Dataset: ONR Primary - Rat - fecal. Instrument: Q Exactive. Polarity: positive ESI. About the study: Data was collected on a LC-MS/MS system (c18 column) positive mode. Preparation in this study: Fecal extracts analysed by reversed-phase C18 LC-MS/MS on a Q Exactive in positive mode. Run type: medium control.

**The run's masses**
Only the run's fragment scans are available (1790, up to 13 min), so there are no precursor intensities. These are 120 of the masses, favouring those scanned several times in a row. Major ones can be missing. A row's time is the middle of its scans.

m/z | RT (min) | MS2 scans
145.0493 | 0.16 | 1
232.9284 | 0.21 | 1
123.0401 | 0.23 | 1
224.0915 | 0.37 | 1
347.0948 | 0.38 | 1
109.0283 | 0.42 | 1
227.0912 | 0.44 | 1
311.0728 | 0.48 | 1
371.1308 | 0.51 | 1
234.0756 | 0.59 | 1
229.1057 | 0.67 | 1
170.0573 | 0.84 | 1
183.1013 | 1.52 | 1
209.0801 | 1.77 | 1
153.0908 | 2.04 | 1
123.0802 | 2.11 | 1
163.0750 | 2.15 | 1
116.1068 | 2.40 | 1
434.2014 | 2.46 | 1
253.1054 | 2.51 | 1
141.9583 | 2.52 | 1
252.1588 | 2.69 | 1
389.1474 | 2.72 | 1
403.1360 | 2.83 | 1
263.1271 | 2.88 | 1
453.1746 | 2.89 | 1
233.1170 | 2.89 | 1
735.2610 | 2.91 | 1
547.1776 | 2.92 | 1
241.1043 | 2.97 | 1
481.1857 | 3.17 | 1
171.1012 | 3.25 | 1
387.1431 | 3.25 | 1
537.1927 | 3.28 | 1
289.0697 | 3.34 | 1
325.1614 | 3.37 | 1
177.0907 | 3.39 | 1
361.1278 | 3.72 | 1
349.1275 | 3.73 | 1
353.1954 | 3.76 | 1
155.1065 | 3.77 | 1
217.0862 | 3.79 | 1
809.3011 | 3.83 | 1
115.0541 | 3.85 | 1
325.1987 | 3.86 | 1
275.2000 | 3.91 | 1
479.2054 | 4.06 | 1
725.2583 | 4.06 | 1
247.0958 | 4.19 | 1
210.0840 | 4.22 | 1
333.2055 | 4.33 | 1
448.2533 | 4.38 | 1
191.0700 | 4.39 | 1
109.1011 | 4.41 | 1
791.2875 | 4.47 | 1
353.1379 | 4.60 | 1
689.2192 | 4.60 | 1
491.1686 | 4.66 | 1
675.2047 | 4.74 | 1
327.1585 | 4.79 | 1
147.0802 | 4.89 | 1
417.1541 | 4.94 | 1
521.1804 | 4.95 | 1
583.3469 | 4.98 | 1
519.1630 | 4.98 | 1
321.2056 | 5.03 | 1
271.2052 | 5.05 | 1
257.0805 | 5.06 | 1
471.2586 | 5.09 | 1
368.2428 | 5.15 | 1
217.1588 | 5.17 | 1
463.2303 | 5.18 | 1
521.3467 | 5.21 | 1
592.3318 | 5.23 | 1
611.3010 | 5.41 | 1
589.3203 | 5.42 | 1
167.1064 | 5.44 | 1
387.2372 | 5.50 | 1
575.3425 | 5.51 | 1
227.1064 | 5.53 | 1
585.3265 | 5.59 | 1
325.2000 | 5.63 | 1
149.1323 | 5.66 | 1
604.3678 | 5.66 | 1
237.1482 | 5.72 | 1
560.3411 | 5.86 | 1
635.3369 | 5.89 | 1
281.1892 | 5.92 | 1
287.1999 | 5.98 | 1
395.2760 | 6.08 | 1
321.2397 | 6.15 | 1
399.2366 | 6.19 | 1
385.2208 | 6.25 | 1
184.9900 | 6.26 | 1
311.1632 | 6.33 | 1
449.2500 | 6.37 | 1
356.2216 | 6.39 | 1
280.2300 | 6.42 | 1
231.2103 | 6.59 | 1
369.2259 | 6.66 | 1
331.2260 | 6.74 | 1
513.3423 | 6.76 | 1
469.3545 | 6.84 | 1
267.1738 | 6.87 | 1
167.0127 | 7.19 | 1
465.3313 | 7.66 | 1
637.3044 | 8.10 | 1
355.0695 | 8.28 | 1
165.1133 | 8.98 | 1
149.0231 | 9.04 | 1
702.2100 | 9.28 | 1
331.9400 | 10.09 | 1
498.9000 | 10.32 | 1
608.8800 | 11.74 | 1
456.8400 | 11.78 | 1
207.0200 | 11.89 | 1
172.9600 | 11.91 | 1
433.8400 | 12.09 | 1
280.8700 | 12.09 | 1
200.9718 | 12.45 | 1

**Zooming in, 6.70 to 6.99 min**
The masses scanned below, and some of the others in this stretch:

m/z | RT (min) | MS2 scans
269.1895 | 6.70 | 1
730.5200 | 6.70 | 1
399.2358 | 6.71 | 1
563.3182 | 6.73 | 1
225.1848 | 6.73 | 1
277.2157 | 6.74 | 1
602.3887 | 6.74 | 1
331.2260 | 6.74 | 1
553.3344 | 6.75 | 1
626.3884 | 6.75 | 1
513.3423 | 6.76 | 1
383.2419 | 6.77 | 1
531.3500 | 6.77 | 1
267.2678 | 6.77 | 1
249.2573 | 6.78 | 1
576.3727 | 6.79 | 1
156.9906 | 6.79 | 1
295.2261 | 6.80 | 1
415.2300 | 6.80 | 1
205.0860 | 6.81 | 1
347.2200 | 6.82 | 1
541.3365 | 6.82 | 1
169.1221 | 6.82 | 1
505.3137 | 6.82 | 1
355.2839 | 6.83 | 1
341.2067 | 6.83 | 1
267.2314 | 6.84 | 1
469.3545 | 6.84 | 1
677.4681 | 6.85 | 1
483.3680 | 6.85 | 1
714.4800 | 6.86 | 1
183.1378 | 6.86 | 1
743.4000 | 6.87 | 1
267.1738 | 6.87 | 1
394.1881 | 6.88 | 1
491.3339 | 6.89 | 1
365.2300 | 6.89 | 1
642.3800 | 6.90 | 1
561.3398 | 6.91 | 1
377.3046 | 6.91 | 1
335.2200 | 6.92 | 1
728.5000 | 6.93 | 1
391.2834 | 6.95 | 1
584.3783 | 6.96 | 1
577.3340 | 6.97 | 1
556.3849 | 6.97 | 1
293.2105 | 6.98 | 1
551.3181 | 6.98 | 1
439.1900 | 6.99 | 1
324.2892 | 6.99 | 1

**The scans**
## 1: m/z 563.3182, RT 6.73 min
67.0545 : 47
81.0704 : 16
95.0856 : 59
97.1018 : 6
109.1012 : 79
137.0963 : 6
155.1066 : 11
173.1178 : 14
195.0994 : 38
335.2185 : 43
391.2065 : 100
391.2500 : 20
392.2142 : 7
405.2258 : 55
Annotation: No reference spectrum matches. Formula: undetermined. Small ions: 173.1178 C9H17O3+, 155.1066 C9H15O2+, 137.0963 C9H13O+, 109.1012 C8H13+, 95.0856 C7H11+, 81.0704 C6H9+, 67.0545 C5H7+.

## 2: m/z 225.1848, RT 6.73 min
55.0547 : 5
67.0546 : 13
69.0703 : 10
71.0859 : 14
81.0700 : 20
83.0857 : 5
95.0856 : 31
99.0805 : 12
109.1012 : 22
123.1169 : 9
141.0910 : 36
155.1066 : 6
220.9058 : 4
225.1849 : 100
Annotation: Ion formula C14H25O2+; adduct and structure open. Confidence 0.99.
Annotated peaks: 55.0547 C4H7+; 67.0546 C5H7+; 69.0703 C5H9+; 71.0859 C5H11+; 81.0700 C6H9+; 83.0857 C6H11+; 95.0856 C7H11+; 99.0805 C6H11O+; 109.1012 C8H13+; 123.1169 C9H15+; 141.0910 C8H13O2+ (C6H12 lost); 155.1066 C9H15O2+ (C5H10 lost); 225.1849 C14H25O2+ (precursor)

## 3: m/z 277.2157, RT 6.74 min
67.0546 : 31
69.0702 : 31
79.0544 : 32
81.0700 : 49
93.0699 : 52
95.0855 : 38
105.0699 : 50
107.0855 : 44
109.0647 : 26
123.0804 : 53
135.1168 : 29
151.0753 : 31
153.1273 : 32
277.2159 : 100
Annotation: Ion formula C18H29O2+; adduct and structure open. Confidence 1.00. Class: Fatty Acyls.
Annotated peaks: 67.0546 C5H7+; 69.0702 C5H9+; 79.0544 C6H7+; 81.0700 C6H9+; 93.0699 C7H9+; 95.0855 C7H11+; 105.0699 C8H9+; 107.0855 C8H11+; 109.0647 C7H9O+; 123.0804 C8H11O+; 135.1168 C10H15+; 151.0753 C9H11O2+; 153.1273 C10H17O+; 277.2159 C18H29O2+ (precursor)

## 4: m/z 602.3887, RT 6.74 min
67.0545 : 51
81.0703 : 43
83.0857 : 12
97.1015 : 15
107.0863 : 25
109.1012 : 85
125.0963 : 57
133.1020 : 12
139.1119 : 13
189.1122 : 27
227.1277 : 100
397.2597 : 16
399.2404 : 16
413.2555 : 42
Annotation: C31H56NO10+; most likely C31H52O10 as [M+NH4]+. No structure assigned. Confidence 0.96.
Annotated peaks: 67.0545 C5H7+; 81.0703 C6H9+; 83.0857 C6H11+; 97.1015 C7H13+; 107.0863 C8H11+; 109.1012 C8H13+; 125.0963 C8H13O+; 133.1020 C10H13+; 139.1119 C9H15O+; 189.1122 C9H17O4+; 227.1277 C12H19O4+; 397.2597 C22H37O6+

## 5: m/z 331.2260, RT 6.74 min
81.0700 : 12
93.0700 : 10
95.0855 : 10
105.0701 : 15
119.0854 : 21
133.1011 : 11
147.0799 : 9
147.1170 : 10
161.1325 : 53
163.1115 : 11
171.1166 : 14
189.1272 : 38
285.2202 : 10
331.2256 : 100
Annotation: Ion formula C21H31O3+; adduct and structure open. Confidence 1.00. Class: Prenol lipids.
Annotated peaks: 81.0700 C6H9+; 93.0700 C7H9+; 95.0855 C7H11+; 105.0701 C8H9+; 119.0854 C9H11+; 133.1011 C10H13+; 147.0799 C10H11O+; 147.1170 C11H15+; 161.1325 C12H17+; 163.1115 C11H15O+; 171.1166 C13H15+; 189.1272 C13H17O+; 285.2202 C20H29O+ (CH2O2 lost); 331.2256 C21H31O3+ (precursor)

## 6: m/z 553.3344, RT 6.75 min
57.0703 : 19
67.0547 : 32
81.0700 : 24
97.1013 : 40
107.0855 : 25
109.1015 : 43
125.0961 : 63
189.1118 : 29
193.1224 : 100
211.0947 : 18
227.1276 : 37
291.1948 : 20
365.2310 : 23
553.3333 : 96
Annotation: Ion formula probably C28H50NaO9+.
Annotated peaks: 57.0703 C4H9+; 67.0547 C5H7+; 81.0700 C6H9+; 97.1013 C7H13+; 107.0855 C8H11+; 109.1015 C8H13+; 125.0961 C8H13O+; 189.1118 C9H17O4+; 193.1224 C12H17O2+; 211.0947 C9H16NaO4+; 227.1276 C12H19O4+; 291.1948 C18H27O3+; 553.3333 C28H50NaO9+ (precursor)

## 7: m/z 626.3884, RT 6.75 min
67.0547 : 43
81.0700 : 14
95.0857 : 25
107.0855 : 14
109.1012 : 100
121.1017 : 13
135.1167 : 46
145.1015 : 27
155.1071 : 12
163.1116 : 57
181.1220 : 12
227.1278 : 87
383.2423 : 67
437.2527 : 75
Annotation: C33H56NO10+; most likely C33H52O10 as [M+NH4]+. No structure assigned. Confidence 0.93. Class: Glycerolipids.
Annotated peaks: 67.0547 C5H7+; 81.0700 C6H9+; 95.0857 C7H11+; 107.0855 C8H11+; 109.1012 C8H13+; 121.1017 C9H13+; 135.1167 C10H15+; 145.1015 C11H13+; 155.1071 C9H15O2+; 163.1116 C11H15O+; 181.1220 C11H17O2+; 227.1278 C12H19O4+; 383.2423 C21H35O6+; 437.2527 C24H37O7+

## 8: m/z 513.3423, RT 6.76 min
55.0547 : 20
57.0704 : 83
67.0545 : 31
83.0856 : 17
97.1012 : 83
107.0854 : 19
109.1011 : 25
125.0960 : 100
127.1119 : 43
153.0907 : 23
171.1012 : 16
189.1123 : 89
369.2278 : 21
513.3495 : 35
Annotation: Ion formula probably C28H49O8+. Another ion of the same compound would help confirm this. Confidence 0.85.
Annotated peaks: 55.0547 C4H7+; 57.0704 C4H9+; 67.0545 C5H7+; 83.0856 C6H11+; 97.1012 C7H13+; 107.0854 C8H11+; 109.1011 C8H13+; 125.0960 C8H13O+; 127.1119 C8H15O+; 153.0907 C9H13O2+; 171.1012 C9H15O3+; 189.1123 C9H17O4+; 369.2278 C20H33O6+

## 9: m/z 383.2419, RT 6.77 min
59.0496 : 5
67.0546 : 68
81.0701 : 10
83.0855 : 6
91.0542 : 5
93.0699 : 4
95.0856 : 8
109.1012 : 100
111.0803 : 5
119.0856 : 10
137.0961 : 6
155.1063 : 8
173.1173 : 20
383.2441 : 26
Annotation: Ion formula probably C21H35O6+. May be an in-source fragment. Confidence 0.88.
Annotated peaks: 59.0496 C3H7O+; 67.0546 C5H7+; 81.0701 C6H9+; 83.0855 C6H11+; 91.0542 C7H7+; 93.0699 C7H9+; 95.0856 C7H11+; 109.1012 C8H13+; 111.0803 C7H11O+; 119.0856 C9H11+; 137.0961 C9H13O+; 155.1063 C9H15O2+; 173.1173 C9H17O3+; 383.2441 C21H35O6+ (precursor)

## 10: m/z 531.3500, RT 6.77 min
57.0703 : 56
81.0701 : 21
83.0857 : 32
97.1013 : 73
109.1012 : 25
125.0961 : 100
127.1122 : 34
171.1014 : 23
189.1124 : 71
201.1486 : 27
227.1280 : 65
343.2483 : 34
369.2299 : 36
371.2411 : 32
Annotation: Ion formula probably C28H51O9+.
Annotated peaks: 57.0703 C4H9+; 81.0701 C6H9+; 83.0857 C6H11+; 97.1013 C7H13+; 109.1012 C8H13+; 125.0961 C8H13O+; 127.1122 C8H15O+; 171.1014 C9H15O3+; 189.1124 C9H17O4+; 201.1486 C11H21O3+; 227.1280 C12H19O4+; 343.2483 C19H35O5+

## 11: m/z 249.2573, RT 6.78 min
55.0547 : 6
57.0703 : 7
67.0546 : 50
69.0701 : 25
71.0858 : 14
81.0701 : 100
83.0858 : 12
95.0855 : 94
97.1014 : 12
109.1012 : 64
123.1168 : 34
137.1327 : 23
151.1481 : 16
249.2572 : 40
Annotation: Ion formula C18H33+; adduct and structure open. Confidence 1.00.
Annotated peaks: 55.0547 C4H7+; 57.0703 C4H9+; 67.0546 C5H7+; 69.0701 C5H9+; 71.0858 C5H11+; 81.0701 C6H9+; 83.0858 C6H11+; 95.0855 C7H11+; 97.1014 C7H13+; 109.1012 C8H13+; 123.1168 C9H15+; 137.1327 C10H17+; 151.1481 C11H19+ (C7H14 lost); 249.2572 C18H33+ (precursor)

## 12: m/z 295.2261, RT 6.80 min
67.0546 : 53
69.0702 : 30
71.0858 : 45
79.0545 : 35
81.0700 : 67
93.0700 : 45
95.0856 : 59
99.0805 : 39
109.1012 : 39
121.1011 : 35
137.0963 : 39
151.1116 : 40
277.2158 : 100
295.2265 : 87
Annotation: Ion formula C18H31O3+; adduct and structure open. Confidence 1.00.
Annotated peaks: 67.0546 C5H7+; 69.0702 C5H9+; 71.0858 C5H11+; 79.0545 C6H7+; 81.0700 C6H9+; 93.0700 C7H9+; 95.0856 C7H11+; 99.0805 C6H11O+; 109.1012 C8H13+; 121.1011 C9H13+; 137.0963 C9H13O+; 151.1116 C10H15O+; 277.2158 C18H29O2+ (H2O lost); 295.2265 C18H31O3+ (precursor)

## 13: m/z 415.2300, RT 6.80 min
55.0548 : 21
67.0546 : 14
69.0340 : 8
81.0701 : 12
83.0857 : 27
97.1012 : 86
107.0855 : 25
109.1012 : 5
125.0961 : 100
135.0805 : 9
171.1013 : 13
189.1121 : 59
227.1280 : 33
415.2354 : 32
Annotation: Ion formula C21H35O8+; adduct and structure open. Confidence 0.94.
Annotated peaks: 55.0548 C4H7+; 67.0546 C5H7+; 69.0340 C4H5O+; 81.0701 C6H9+; 83.0857 C6H11+; 97.1012 C7H13+; 107.0855 C8H11+; 109.1012 C8H13+; 125.0961 C8H13O+; 135.0805 C9H11O+; 171.1013 C9H15O3+; 189.1121 C9H17O4+; 227.1280 C12H19O4+; 415.2354 C21H35O8+ (precursor)

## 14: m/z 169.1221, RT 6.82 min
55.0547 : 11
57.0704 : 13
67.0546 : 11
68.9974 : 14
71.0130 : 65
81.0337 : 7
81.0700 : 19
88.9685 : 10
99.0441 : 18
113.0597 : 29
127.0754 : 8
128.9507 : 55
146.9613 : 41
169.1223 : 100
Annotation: C10H17O2+; most likely C10H16O2 as [M+H]+. No structure assigned. Confidence 0.94.
Structure candidates for C10H16O2 [M+H]+, most likely first: dec-1-ene-1,3-dione, CCCCCCCC(=O)C=C=O (0.30); 4-heptyloxet-2-one, CCCCCCCC1=CC(=O)O1 (0.04); 3-octylideneoxiran-2-one, CCCCCCCC=C1OC1=O (0.03); something else (0.63)
Annotated peaks: 55.0547 C4H7+; 57.0704 C4H9+; 67.0546 C5H7+; 68.9974 C3HO2+; 71.0130 C3H3O2+ (C7H14 lost); 81.0337 C5H5O+ (C5H12O lost); 81.0700 C6H9+ (C4H8O2 lost); 99.0441 C5H7O2+ (C5H10 lost); 113.0597 C6H9O2+ (C4H8 lost); 127.0754 C7H11O2+ (C3H6 lost); 169.1223 C10H17O2+ (precursor)

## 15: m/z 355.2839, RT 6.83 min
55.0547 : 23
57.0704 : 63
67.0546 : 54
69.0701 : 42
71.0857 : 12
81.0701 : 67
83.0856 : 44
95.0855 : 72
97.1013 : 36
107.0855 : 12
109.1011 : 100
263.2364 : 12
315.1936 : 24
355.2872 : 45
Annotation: Ion formula C21H39O4+; adduct and structure open. Confidence 1.00.
Annotated peaks: 55.0547 C4H7+; 57.0704 C4H9+; 67.0546 C5H7+; 69.0701 C5H9+; 71.0857 C5H11+; 81.0701 C6H9+; 83.0856 C6H11+; 95.0855 C7H11+; 97.1013 C7H13+; 107.0855 C8H11+; 109.1011 C8H13+; 263.2364 C18H31O+ (C3H8O3 lost); 355.2872 C21H39O4+ (precursor)

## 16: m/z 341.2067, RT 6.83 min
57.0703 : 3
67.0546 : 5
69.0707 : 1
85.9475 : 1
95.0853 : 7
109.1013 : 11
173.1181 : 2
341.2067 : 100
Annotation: Ion formula probably C17H29N2O5+. Confidence 0.65.
Annotated peaks: 57.0703 C4H9+; 67.0546 C5H7+; 69.0707 C5H9+; 95.0853 C7H11+; 109.1013 C8H13+; 173.1181 C9H17O3+; 341.2067 C17H29N2O5+ (precursor)

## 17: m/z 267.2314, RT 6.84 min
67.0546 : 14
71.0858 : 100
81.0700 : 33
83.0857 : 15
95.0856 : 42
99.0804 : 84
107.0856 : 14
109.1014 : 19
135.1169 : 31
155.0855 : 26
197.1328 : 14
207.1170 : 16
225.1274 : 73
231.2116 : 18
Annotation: Ion formula C17H31O2+; adduct and structure open. Confidence 0.99.
Annotated peaks: 67.0546 C5H7+; 71.0858 C5H11+; 81.0700 C6H9+; 83.0857 C6H11+; 95.0856 C7H11+; 99.0804 C6H11O+; 107.0856 C8H11+; 109.1014 C8H13+; 135.1169 C10H15+; 231.2116 C17H27+ (2 H2O lost)

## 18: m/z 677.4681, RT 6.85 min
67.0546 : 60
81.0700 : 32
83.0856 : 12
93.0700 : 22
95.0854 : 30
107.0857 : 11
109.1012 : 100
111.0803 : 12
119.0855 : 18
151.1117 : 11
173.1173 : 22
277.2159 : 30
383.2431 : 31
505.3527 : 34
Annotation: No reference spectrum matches. Formula: undetermined. Small ions: 173.1173 C9H17O3+, 151.1117 C10H15O+, 119.0855 C9H11+, 111.0803 C7H11O+, 109.1012 C8H13+, 107.0857 C8H11+, 95.0854 C7H11+, 93.0700 C7H9+, 83.0856 C6H11+, 81.0700 C6H9+, 67.0546 C5H7+.

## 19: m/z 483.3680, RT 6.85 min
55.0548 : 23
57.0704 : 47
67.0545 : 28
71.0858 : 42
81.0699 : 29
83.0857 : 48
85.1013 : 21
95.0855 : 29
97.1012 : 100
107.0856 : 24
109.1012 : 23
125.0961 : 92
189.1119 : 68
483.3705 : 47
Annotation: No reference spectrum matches. Candidate ion formulas, none certain: C28H51O6+, score 0.72. Top candidate: [M+H]+ of C28H50O6. If C28H51O6+: assigned ions: 189.1119 C9H17O4+, 125.0961 C8H13O+, 109.1012 C8H13+, 107.0856 C8H11+, 97.1012 C7H13+, 95.0855 C7H11+, 85.1013 C6H13+, 83.0857 C6H11+, 81.0699 C6H9+, 71.0858 C5H11+, 67.0545 C5H7+, 57.0704 C4H9+, 55.0548 C4H7+.

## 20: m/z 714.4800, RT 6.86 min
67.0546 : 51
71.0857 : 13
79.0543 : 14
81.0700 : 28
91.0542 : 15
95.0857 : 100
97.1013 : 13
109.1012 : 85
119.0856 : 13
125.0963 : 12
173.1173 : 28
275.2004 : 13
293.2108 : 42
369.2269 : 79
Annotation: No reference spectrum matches. Candidate ion formulas, none certain: C38H68NO11+, score 0.08. Small ions: 173.1173 C9H17O3+, 125.0963 C8H13O+, 119.0856 C9H11+, 109.1012 C8H13+, 97.1013 C7H13+, 95.0857 C7H11+, 91.0542 C7H7+, 81.0700 C6H9+, 79.0543 C6H7+, 71.0857 C5H11+, 67.0546 C5H7+.

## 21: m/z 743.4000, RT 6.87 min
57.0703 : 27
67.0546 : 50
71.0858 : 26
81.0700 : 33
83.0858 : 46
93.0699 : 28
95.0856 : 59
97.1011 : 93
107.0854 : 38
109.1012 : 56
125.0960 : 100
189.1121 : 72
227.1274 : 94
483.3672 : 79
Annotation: Tentatively the lipid PI 25:1;O2 (C34H63O15P, [M+H]+). Confidence 0.63.
Annotated peaks: 57.0703 C4H9+; 67.0546 C5H7+; 71.0858 C5H11+; 81.0700 C6H9+; 83.0858 C6H11+; 93.0699 C7H9+; 95.0856 C7H11+; 97.1011 C7H13+; 107.0854 C8H11+; 109.1012 C8H13+; 125.0960 C8H13O+; 189.1121 C9H17O4+; 227.1274 C12H19O4+; 483.3672 C28H51O6+

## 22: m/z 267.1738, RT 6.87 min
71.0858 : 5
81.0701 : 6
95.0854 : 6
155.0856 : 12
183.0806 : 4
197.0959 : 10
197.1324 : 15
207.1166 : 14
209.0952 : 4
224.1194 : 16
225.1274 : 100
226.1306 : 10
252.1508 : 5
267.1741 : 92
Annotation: Ion formula C19H23O+; adduct and structure open. Confidence 1.00.
Annotated peaks: 71.0858 C5H11+; 81.0701 C6H9+; 95.0854 C7H11+; 155.0856 C12H11+; 183.0806 C13H11O+ (C6H12 lost); 197.0959 C14H13O+ (C5H10 lost); 197.1324 C15H17+ (C4H6O lost); 207.1166 C16H15+ (C3H8O lost); 209.0952 C15H13O+ (C4H10 lost); 224.1194 C16H16O+•; 225.1274 C16H17O+ (C3H6 lost); 267.1741 C19H23O+ (precursor)

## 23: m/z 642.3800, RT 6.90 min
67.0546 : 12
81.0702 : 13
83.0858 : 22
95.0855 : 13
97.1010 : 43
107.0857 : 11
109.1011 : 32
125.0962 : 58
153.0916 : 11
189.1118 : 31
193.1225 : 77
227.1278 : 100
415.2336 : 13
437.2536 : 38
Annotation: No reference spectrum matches. Formula: undetermined. Small ions: 125.0962 C8H13O+, 109.1011 C8H13+, 107.0857 C8H11+, 97.1010 C7H13+, 95.0855 C7H11+, 83.0858 C6H11+, 81.0702 C6H9+, 67.0546 C5H7+.

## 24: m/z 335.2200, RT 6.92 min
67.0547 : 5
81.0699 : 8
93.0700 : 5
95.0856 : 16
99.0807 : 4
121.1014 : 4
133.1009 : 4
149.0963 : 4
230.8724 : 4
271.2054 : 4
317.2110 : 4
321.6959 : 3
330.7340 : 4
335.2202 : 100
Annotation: Ion formula probably C20H31O4+. Confidence 0.75.
Annotated peaks: 67.0547 C5H7+; 81.0699 C6H9+; 93.0700 C7H9+; 95.0856 C7H11+; 99.0807 C6H11O+; 121.1014 C9H13+; 133.1009 C10H13+; 149.0963 C10H13O+; 271.2054 C19H27O+ (CH2O2 + H2O lost); 317.2110 C20H29O3+ (H2O lost); 335.2202 C20H31O4+ (precursor)

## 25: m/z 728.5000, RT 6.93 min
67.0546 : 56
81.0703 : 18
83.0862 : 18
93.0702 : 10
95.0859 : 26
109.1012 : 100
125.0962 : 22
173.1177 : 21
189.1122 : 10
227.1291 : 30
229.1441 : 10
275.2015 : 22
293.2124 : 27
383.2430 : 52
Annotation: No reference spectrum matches. Formula: undetermined. Small ions: 173.1177 C9H17O3+, 125.0962 C8H13O+, 109.1012 C8H13+, 95.0859 C7H11+, 93.0702 C7H9+, 81.0703 C6H9+, 67.0546 C5H7+.

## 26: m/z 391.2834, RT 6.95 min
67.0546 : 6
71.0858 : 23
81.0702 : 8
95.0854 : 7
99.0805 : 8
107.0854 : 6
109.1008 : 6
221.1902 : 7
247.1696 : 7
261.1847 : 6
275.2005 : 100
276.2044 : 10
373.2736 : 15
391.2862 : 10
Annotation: Ion formula C24H39O4+; adduct and structure open. Confidence 0.95.
Annotated peaks: 67.0546 C5H7+; 71.0858 C5H11+; 81.0702 C6H9+; 95.0854 C7H11+; 99.0805 C6H11O+; 107.0854 C8H11+; 109.1008 C8H13+; 221.1902 C15H25O+; 247.1696 C16H23O2+; 261.1847 C17H25O2+; 275.2005 C18H27O2+; 373.2736 C24H37O3+ (H2O lost); 391.2862 C24H39O4+ (precursor)

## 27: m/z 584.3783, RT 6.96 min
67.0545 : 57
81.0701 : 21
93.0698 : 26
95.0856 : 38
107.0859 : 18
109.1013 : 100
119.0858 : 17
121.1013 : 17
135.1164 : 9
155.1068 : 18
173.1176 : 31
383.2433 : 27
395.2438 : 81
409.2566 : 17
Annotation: Ion formula probably C31H54NO9+.
Annotated peaks: 67.0545 C5H7+; 81.0701 C6H9+; 93.0698 C7H9+; 95.0856 C7H11+; 107.0859 C8H11+; 109.1013 C8H13+; 119.0858 C9H11+; 121.1013 C9H13+; 135.1164 C10H15+; 155.1068 C9H15O2+; 173.1176 C9H17O3+; 383.2433 C21H35O6+; 395.2438 C22H35O6+

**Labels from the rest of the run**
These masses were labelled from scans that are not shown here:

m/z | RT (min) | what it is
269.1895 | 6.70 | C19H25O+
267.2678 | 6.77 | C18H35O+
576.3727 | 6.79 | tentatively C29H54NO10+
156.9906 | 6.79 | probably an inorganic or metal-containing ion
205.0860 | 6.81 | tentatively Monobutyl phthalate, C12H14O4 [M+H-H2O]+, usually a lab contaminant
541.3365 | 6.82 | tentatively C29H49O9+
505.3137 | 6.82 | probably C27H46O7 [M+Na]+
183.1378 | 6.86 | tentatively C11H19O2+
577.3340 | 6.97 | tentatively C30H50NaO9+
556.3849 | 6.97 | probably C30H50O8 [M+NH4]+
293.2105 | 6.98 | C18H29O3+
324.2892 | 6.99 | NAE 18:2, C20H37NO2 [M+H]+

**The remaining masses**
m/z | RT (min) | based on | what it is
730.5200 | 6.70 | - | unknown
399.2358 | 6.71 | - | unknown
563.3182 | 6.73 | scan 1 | unknown
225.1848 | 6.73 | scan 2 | C14H25O2+
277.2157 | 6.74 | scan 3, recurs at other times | C18H29O2+ (perhaps background, or a peak's tail)
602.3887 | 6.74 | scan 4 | probably C31H52O10 [M+NH4]+
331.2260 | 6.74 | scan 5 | C21H31O3+
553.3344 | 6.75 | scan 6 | tentatively C28H50NaO9+
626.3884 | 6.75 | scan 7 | probably C33H52O10 [M+NH4]+
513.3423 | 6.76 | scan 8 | tentatively C28H49O8+
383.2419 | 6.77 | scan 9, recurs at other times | tentatively C21H35O6+ (perhaps background, or a peak's tail)
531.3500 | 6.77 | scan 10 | tentatively C28H51O9+
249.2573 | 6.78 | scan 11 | C18H33+
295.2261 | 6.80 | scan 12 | C18H31O3+
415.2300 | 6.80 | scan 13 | C21H35O8+
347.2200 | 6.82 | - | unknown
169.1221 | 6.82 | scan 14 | probably C10H16O2 [M+H]+
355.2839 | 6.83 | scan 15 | C21H39O4+
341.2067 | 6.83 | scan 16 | tentatively C17H29N2O5+
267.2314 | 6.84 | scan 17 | C17H31O2+
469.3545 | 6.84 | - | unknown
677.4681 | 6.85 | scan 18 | unknown
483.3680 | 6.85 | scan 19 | unknown
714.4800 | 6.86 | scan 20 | unknown
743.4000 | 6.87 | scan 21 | tentatively PI 25:1;O2, C34H63O15P [M+H]+
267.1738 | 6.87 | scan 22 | C19H23O+
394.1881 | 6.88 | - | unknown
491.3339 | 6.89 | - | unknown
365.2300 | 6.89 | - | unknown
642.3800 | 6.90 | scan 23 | unknown
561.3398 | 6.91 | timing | probably [M+Na]+ of the molecule that gives 556.3849 (C30H50O8)
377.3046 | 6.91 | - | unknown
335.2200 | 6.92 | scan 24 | tentatively C20H31O4+
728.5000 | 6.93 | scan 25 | unknown
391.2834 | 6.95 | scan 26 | C24H39O4+
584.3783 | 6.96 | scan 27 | tentatively C31H54NO9+
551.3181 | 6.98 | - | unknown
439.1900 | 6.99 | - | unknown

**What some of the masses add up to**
- At 6.97 min, 2 masses probably come from one molecule, C30H50O8: 556.3849 [M+NH4]+ and 561.3398 [M+Na]+.